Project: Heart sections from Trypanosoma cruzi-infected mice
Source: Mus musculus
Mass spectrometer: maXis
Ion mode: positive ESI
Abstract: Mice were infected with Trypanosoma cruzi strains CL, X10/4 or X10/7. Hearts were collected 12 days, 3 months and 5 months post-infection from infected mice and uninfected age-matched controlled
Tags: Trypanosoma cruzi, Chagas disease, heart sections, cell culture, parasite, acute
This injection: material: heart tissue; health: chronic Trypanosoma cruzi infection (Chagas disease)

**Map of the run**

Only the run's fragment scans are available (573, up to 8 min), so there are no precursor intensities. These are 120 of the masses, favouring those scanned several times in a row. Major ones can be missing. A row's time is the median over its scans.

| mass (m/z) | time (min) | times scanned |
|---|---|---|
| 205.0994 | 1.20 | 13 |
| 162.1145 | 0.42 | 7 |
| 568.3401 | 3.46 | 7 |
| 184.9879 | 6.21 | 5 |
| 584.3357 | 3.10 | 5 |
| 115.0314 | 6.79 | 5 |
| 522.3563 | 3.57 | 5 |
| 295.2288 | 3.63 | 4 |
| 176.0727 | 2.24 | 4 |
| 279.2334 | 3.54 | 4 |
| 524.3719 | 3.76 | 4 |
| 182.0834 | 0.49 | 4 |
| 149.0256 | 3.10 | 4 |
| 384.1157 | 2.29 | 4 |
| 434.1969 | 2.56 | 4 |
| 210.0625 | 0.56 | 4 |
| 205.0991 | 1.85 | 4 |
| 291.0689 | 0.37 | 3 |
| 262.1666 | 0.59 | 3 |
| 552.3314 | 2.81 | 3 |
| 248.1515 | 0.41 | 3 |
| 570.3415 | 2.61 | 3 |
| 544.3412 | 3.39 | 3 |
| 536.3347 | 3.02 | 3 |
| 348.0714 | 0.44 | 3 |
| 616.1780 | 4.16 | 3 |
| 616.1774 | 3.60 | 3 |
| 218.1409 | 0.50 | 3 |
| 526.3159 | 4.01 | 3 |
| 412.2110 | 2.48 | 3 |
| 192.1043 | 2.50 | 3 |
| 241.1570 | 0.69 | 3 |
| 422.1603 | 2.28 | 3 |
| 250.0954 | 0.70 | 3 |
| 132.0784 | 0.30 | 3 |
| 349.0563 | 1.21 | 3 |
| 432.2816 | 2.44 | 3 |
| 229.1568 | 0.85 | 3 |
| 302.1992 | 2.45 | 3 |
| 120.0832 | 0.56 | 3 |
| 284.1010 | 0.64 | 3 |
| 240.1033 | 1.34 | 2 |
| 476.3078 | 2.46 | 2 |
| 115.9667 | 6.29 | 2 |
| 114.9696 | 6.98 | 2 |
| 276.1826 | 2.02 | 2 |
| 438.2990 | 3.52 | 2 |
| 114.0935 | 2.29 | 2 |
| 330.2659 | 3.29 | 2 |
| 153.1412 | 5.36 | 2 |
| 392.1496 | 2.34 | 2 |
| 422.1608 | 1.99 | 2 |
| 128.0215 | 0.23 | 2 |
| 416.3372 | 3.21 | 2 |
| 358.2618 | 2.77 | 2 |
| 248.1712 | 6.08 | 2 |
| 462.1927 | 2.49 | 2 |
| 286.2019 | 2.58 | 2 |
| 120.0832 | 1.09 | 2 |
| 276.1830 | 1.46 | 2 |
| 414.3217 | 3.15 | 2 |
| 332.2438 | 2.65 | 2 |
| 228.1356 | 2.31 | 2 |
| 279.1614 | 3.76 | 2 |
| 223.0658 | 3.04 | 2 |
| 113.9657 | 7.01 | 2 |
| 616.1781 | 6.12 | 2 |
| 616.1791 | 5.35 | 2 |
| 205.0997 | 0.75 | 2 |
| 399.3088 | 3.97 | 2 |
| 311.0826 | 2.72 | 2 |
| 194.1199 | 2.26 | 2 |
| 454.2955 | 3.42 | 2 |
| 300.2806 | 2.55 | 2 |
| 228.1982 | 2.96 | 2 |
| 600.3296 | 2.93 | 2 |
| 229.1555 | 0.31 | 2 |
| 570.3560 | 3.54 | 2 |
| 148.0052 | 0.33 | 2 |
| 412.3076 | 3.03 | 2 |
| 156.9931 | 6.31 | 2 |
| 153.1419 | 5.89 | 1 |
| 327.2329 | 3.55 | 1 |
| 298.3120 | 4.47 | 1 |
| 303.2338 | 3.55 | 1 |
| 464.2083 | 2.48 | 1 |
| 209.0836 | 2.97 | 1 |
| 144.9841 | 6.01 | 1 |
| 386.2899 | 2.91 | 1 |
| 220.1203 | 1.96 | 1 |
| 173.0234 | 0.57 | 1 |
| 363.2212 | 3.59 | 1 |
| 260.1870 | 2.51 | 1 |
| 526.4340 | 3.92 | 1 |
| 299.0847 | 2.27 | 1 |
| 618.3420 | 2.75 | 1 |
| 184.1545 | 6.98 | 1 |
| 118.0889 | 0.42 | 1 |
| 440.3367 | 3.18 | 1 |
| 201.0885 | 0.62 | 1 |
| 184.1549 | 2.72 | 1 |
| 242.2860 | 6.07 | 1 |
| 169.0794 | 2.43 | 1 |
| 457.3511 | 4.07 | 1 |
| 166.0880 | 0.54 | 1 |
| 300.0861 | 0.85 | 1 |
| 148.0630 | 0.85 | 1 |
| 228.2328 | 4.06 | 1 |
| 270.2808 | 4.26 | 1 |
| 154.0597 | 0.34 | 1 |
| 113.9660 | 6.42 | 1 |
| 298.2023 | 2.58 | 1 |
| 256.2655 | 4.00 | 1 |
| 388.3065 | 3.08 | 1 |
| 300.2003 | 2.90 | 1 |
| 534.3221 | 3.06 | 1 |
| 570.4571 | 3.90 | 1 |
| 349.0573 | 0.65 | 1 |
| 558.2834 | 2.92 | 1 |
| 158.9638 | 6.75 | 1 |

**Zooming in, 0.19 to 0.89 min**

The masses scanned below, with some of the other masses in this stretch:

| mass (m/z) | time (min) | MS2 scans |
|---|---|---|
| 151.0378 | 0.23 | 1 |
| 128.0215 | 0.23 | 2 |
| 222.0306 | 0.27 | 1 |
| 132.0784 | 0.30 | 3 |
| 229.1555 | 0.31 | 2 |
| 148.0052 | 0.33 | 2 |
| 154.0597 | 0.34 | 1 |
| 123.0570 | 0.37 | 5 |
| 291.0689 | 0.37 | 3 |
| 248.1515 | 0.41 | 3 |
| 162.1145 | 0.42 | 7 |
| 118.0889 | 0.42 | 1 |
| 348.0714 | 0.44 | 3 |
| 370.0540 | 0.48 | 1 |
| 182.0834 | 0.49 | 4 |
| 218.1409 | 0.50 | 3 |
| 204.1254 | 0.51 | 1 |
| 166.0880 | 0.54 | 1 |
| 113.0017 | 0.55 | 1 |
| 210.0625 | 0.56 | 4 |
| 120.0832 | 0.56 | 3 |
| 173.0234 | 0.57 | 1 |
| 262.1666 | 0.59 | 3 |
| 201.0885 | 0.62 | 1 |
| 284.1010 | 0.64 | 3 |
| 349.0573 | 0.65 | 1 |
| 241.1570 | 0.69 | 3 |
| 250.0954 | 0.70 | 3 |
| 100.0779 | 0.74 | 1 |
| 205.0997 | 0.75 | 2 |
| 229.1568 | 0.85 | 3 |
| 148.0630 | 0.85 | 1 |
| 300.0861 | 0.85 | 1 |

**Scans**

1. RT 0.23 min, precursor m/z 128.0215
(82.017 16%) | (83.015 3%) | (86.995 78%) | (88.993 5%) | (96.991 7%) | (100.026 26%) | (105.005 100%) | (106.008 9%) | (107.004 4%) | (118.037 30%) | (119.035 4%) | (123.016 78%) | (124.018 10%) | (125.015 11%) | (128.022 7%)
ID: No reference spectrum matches. No confident formula. Neutral losses: CO to 100.026, CH2O2 to 82.017.

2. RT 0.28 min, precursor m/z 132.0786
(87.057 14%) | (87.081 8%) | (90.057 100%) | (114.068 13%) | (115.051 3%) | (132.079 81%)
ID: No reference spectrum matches. No confident formula. Neutral losses: H2O to 114.068, CH3NO to 87.057.

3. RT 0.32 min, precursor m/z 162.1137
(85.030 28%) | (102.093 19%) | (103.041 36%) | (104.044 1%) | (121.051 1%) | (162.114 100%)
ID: Tentative composition C7H16NO3+. A better scan would help confirm this.

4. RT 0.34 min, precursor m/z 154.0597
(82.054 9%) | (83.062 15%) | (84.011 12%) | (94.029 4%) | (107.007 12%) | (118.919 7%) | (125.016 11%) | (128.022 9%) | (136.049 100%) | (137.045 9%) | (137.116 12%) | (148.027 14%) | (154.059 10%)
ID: C4H9N3NaO2+; most likely C4H9N3O2 as [M+Na]+. No structure assigned. A better scan would help confirm this. (p = 0.80).
Peaks: 83.062 C4H7N2+; 136.049 C4H7N3NaO+; 154.059 precursor
Ranked candidates for C4H9N3O2 [M+Na]+: Creatine, CN(CC(=O)O)C(=N)N (20%); 2-carbamimidamidopropanoic acid, CC(NC(=N)N)C(=O)O (4%); something else (76%)

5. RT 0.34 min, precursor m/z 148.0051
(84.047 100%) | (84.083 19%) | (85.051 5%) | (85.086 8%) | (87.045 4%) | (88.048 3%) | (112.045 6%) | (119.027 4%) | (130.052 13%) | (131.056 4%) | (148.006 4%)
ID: Tentative composition C4H6NO3S+. A better scan would help confirm this. Some main peaks are unassigned, so the spectrum may be mixed.

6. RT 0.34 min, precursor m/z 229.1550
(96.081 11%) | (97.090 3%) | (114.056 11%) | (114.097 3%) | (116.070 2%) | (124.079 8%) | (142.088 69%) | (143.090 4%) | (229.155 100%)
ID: Tentatively Tmap, CC(C(=O)N1CCCC1C(=O)[O-])[N+](C)(C)C (C11H21N2O3, [M]+). (p = 0.67).
Peaks: 96.081 C6H10N+; 114.056 C5H8NO2+; 142.088 C7H12NO2+; 229.155 precursor
Ranked candidates: Tmap, CC(C(=O)N1CCCC1C(=O)[O-])[N+](C)(C)C as [M]+ (67%); C[N+](C)(C)CCC(=O)N1CCCC1C(=O)O as [M]+ (in silico) (3%); something else (30%)

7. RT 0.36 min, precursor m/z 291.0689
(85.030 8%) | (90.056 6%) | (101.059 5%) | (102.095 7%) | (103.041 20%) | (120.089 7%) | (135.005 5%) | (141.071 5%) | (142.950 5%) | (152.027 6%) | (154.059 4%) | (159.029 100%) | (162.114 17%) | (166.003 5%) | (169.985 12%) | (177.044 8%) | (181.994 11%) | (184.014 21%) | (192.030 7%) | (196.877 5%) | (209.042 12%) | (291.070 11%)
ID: Tentatively Inosine, O=c1nc[nH]c2c1ncn2C1OC(CO)C(O)C1O (C10H12N4O5, [M+Na]+). (p = 0.69). Class: Purine nucleosides. A better scan would help confirm this.
Peaks: 90.056 C3H8NO2+; 101.059 C5H9O2+; 154.059 C4H9N3NaO2+; 192.030 C9H6NO4+; 291.070 precursor
Ranked candidates for C10H12N4O5 [M+Na]+: Inosine, O=c1nc[nH]c2c1ncn2C1OC(CO)C(O)C1O (69%); Allopurinol riboside, OCC1OC(n2ncc3c(O)ncnc32)C(O)C1O (4%); something else (27%)

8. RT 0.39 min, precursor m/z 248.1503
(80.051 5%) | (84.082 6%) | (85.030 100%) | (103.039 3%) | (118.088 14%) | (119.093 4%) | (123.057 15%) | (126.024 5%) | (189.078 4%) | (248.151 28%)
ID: Tentative composition C11H22NO5+. A better scan would help confirm this. Some main peaks are unassigned, so the spectrum may be mixed.

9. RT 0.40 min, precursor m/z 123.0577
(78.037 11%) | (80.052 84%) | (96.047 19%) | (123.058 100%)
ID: Tentative composition C4H12O2P+. Possibly formed in the source. Some main peaks are unassigned, so the spectrum may be mixed.

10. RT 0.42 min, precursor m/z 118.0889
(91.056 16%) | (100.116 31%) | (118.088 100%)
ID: Tentative composition C5H12NO2+.

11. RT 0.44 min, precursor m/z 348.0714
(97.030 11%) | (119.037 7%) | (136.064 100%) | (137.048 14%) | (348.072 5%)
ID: Likely adenosine 5'-monophosphate, Nc1ncnc2c1ncn2C1OC(COP(=O)(O)O)C(O)C1O (C10H14N5O7P, [M+H]+). (p = 0.81). Class: Purine nucleotides.
Ranked candidates for C10H14N5O7P [M+H]+: adenosine 5'-monophosphate, Nc1ncnc2c1ncn2C1OC(COP(=O)(O)O)C(O)C1O (81%); 3'-AMP, Nc1ncnc2c1ncn2C1OC(CO)C(OP(=O)(O)O)C1O (3%); something else (16%)

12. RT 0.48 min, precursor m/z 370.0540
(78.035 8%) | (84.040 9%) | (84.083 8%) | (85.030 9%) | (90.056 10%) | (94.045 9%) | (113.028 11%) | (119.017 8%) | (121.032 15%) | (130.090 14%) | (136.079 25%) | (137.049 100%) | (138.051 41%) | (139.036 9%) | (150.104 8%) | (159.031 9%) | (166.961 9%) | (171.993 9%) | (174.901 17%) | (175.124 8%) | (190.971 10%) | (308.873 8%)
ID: Appears at about the same time as scan 11, and together they fit one molecule, C10H14N5O7P, as [M+H]+ there and [M+Na]+ here. Tentatively adenosine 5'-monophosphate, Nc1ncnc2c1ncn2C1OC(COP(=O)(O)O)C(O)C1O or a related isomer (C10H14N5O7P, [M+Na]+). Another ion of the same compound would help confirm this. (p = 0.64).
Peaks: 78.035 C5H4N+; 85.030 C4H5O2+; 90.056 C3H8NO2+; 150.104 C8H12N3+; 166.961 C3HN2NaO3P+

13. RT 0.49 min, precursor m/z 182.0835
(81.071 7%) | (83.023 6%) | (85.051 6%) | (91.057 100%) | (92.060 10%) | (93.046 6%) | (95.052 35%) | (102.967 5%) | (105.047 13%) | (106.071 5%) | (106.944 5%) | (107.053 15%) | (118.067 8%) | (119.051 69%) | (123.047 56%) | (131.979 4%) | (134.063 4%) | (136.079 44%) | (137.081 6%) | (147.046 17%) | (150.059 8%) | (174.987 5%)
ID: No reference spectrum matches. Candidate ion formulas, none certain: C6H16NO3S+, score 0.52. The first would be C6H15NO3S as [M+H]+. Under C6H16NO3S+: fragment formulas: 150.059 C5H12NO2S+, 136.079 C5H14NOS+, 134.063 C5H12NOS+, 123.047 C4H11O2S+, 119.051 C5H11OS+, 118.067 C5H12NS+, 107.053 C4H11OS+, 91.057 C4H11S+, 81.071 C6H9+. Neutral losses: H2O + NH3 to 147.046, CH2O2 to 136.079.

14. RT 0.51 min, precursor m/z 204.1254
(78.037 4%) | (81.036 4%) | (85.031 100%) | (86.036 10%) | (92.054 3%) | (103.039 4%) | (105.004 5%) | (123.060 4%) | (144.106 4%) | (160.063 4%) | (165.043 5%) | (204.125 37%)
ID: Tentative composition C9H18NO4+. A better scan would help confirm this. Some main peaks are unassigned, so the spectrum may be mixed.

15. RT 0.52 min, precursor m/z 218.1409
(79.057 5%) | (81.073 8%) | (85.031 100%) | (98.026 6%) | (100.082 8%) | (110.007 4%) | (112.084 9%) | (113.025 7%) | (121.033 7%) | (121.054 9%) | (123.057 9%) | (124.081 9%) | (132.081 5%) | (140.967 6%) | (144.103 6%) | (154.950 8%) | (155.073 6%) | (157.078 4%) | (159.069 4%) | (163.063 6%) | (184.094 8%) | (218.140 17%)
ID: Ion formula C10H20NO4+; adduct and structure open. A better scan would help confirm this. Some main peaks are unassigned, so the spectrum may be mixed.

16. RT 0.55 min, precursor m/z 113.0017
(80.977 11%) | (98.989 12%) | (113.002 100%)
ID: Reads as inorganic or metal-containing ion. (p = 0.80)

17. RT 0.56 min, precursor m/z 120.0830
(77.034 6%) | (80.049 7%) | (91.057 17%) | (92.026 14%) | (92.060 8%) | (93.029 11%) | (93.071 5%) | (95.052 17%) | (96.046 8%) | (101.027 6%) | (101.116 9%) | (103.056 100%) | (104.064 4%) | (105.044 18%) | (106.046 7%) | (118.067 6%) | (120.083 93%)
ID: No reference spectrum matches. No confident formula. Neutral losses: NH3 to 103.056. By mass alone: 93.071 C7H9+.

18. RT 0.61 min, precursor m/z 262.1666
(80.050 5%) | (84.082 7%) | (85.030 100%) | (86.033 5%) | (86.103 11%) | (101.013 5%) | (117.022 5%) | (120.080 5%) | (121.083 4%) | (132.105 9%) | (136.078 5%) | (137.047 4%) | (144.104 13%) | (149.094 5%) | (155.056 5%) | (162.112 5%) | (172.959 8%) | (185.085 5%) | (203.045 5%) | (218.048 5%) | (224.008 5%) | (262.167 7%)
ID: Tentative composition C12H24NO5+. A better scan would help confirm this. Some main peaks are unassigned, so the spectrum may be mixed.

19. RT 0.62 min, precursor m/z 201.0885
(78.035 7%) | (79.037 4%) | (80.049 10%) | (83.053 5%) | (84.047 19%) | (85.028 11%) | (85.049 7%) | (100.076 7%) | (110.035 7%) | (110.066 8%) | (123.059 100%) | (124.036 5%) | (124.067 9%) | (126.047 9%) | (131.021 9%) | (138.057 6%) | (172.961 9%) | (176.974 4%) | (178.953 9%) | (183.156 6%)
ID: Tentative composition C8H13N2O4+. A better scan would help confirm this. Some main peaks are unassigned, so the spectrum may be mixed.

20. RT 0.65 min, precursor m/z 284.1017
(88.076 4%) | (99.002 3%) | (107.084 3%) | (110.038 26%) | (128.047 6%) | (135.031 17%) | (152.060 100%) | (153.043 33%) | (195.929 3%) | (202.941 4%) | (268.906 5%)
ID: Ion formula C10H14N5O5+; adduct and structure open. A better scan would help confirm this. Some main peaks are unassigned, so the spectrum may be mixed.

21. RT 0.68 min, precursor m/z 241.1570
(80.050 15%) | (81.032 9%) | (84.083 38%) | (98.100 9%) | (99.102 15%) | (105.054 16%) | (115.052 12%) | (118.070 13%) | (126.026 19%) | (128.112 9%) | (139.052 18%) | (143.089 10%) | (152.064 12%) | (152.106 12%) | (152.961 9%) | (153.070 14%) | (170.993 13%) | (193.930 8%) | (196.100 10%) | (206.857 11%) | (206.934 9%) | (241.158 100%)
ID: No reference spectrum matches. No confident formula. Neutral losses: C2H7N to 196.100. By mass alone: 80.050 C5H6N+.

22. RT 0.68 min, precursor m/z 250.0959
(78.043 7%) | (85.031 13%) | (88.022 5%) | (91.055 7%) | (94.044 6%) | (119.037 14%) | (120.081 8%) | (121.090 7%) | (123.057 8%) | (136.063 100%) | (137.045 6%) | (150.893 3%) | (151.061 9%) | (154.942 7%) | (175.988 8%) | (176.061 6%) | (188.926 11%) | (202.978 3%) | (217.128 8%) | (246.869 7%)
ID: C10H12N5O3+; most likely C10H11N5O3 as [M+H]+. No structure assigned. A better scan would help confirm this. (p = 0.80).
Peaks: 91.055 C7H7+; 120.081 C8H10N+; 137.045 C5H5N4O+; 151.061 C6H7N4O+

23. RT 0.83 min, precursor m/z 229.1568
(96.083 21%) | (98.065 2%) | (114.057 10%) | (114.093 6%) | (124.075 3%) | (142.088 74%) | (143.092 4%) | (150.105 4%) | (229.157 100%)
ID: Tentative composition C11H21N2O3+. A better scan would help confirm this.

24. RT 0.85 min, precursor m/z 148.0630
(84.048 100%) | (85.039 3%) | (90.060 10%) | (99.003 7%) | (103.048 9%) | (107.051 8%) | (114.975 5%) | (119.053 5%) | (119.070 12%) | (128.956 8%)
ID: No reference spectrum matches. No confident formula. Neutral losses: CH2O2 + H2O to 84.048.

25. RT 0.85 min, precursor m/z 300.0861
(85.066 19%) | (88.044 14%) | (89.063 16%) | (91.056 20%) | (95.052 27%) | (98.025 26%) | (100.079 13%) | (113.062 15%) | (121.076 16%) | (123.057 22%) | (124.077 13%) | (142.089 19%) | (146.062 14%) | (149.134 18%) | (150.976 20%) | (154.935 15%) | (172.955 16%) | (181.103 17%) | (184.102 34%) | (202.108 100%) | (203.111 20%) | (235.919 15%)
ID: C9H19NO8P+; most likely C9H18NO8P as [M+H]+. No structure assigned.

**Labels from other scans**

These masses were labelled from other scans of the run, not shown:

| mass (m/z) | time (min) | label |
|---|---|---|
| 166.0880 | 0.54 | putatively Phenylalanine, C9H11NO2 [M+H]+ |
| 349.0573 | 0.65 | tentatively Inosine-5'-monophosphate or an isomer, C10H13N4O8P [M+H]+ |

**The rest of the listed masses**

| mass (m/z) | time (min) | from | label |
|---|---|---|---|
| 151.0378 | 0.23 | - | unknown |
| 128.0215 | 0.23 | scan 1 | unknown |
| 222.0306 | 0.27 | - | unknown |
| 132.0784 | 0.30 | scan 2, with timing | probably [M+H]+ of the molecule that gives 154.0597 (C4H9N3O2) |
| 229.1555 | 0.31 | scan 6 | tentatively Tmap, C11H21N2O3 [M]+ |
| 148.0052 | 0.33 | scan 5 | tentatively C4H6NO3S+ (the spectrum may be mixed) |
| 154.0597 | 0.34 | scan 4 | probably C4H9N3O2 [M+Na]+ |
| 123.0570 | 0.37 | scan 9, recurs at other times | tentatively C4H12O2P+ (the spectrum may be mixed) (perhaps background, or a peak's tail) |
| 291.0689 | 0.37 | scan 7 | tentatively Inosine, C10H12N4O5 [M+Na]+ |
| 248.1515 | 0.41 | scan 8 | tentatively C11H22NO5+ (the spectrum may be mixed) |
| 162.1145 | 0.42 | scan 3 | tentatively C7H16NO3+ |
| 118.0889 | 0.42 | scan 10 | tentatively C5H12NO2+ |
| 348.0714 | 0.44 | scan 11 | likely adenosine 5'-monophosphate, C10H14N5O7P [M+H]+ |
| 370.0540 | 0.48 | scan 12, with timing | probably [M+Na]+ of the molecule that gives 348.0714 (likely adenosine 5'-monophosphate) |
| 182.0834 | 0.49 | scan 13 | unknown |
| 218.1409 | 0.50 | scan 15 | probably C10H20NO4+ (the spectrum may be mixed) |
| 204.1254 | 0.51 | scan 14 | tentatively C9H18NO4+ (the spectrum may be mixed) |
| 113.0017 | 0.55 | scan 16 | probably an inorganic or metal-containing ion |
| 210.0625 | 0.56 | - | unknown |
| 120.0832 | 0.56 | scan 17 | unknown |
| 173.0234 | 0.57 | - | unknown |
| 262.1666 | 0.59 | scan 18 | tentatively C12H24NO5+ (the spectrum may be mixed) |
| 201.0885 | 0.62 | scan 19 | tentatively C8H13N2O4+ (the spectrum may be mixed) |
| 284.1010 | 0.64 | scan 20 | probably C10H14N5O5+ (the spectrum may be mixed) |
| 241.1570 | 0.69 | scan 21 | unknown |
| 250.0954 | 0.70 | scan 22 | probably C10H11N5O3 [M+H]+ |
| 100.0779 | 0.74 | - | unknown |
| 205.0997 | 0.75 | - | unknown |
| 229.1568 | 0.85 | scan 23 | tentatively C11H21N2O3+ |
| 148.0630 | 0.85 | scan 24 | unknown |
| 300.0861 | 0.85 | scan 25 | probably C9H18NO8P [M+H]+ |

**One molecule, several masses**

- At 0.34 min, 2 masses probably come from one molecule, C4H9N3O2: 154.0597 [M+Na]+ and 132.0784 [M+H]+.
- At 0.44 min, 2 masses probably come from one molecule, likely adenosine 5'-monophosphate (C10H14N5O7P): 348.0714 [M+H]+ and 370.0540 [M+Na]+.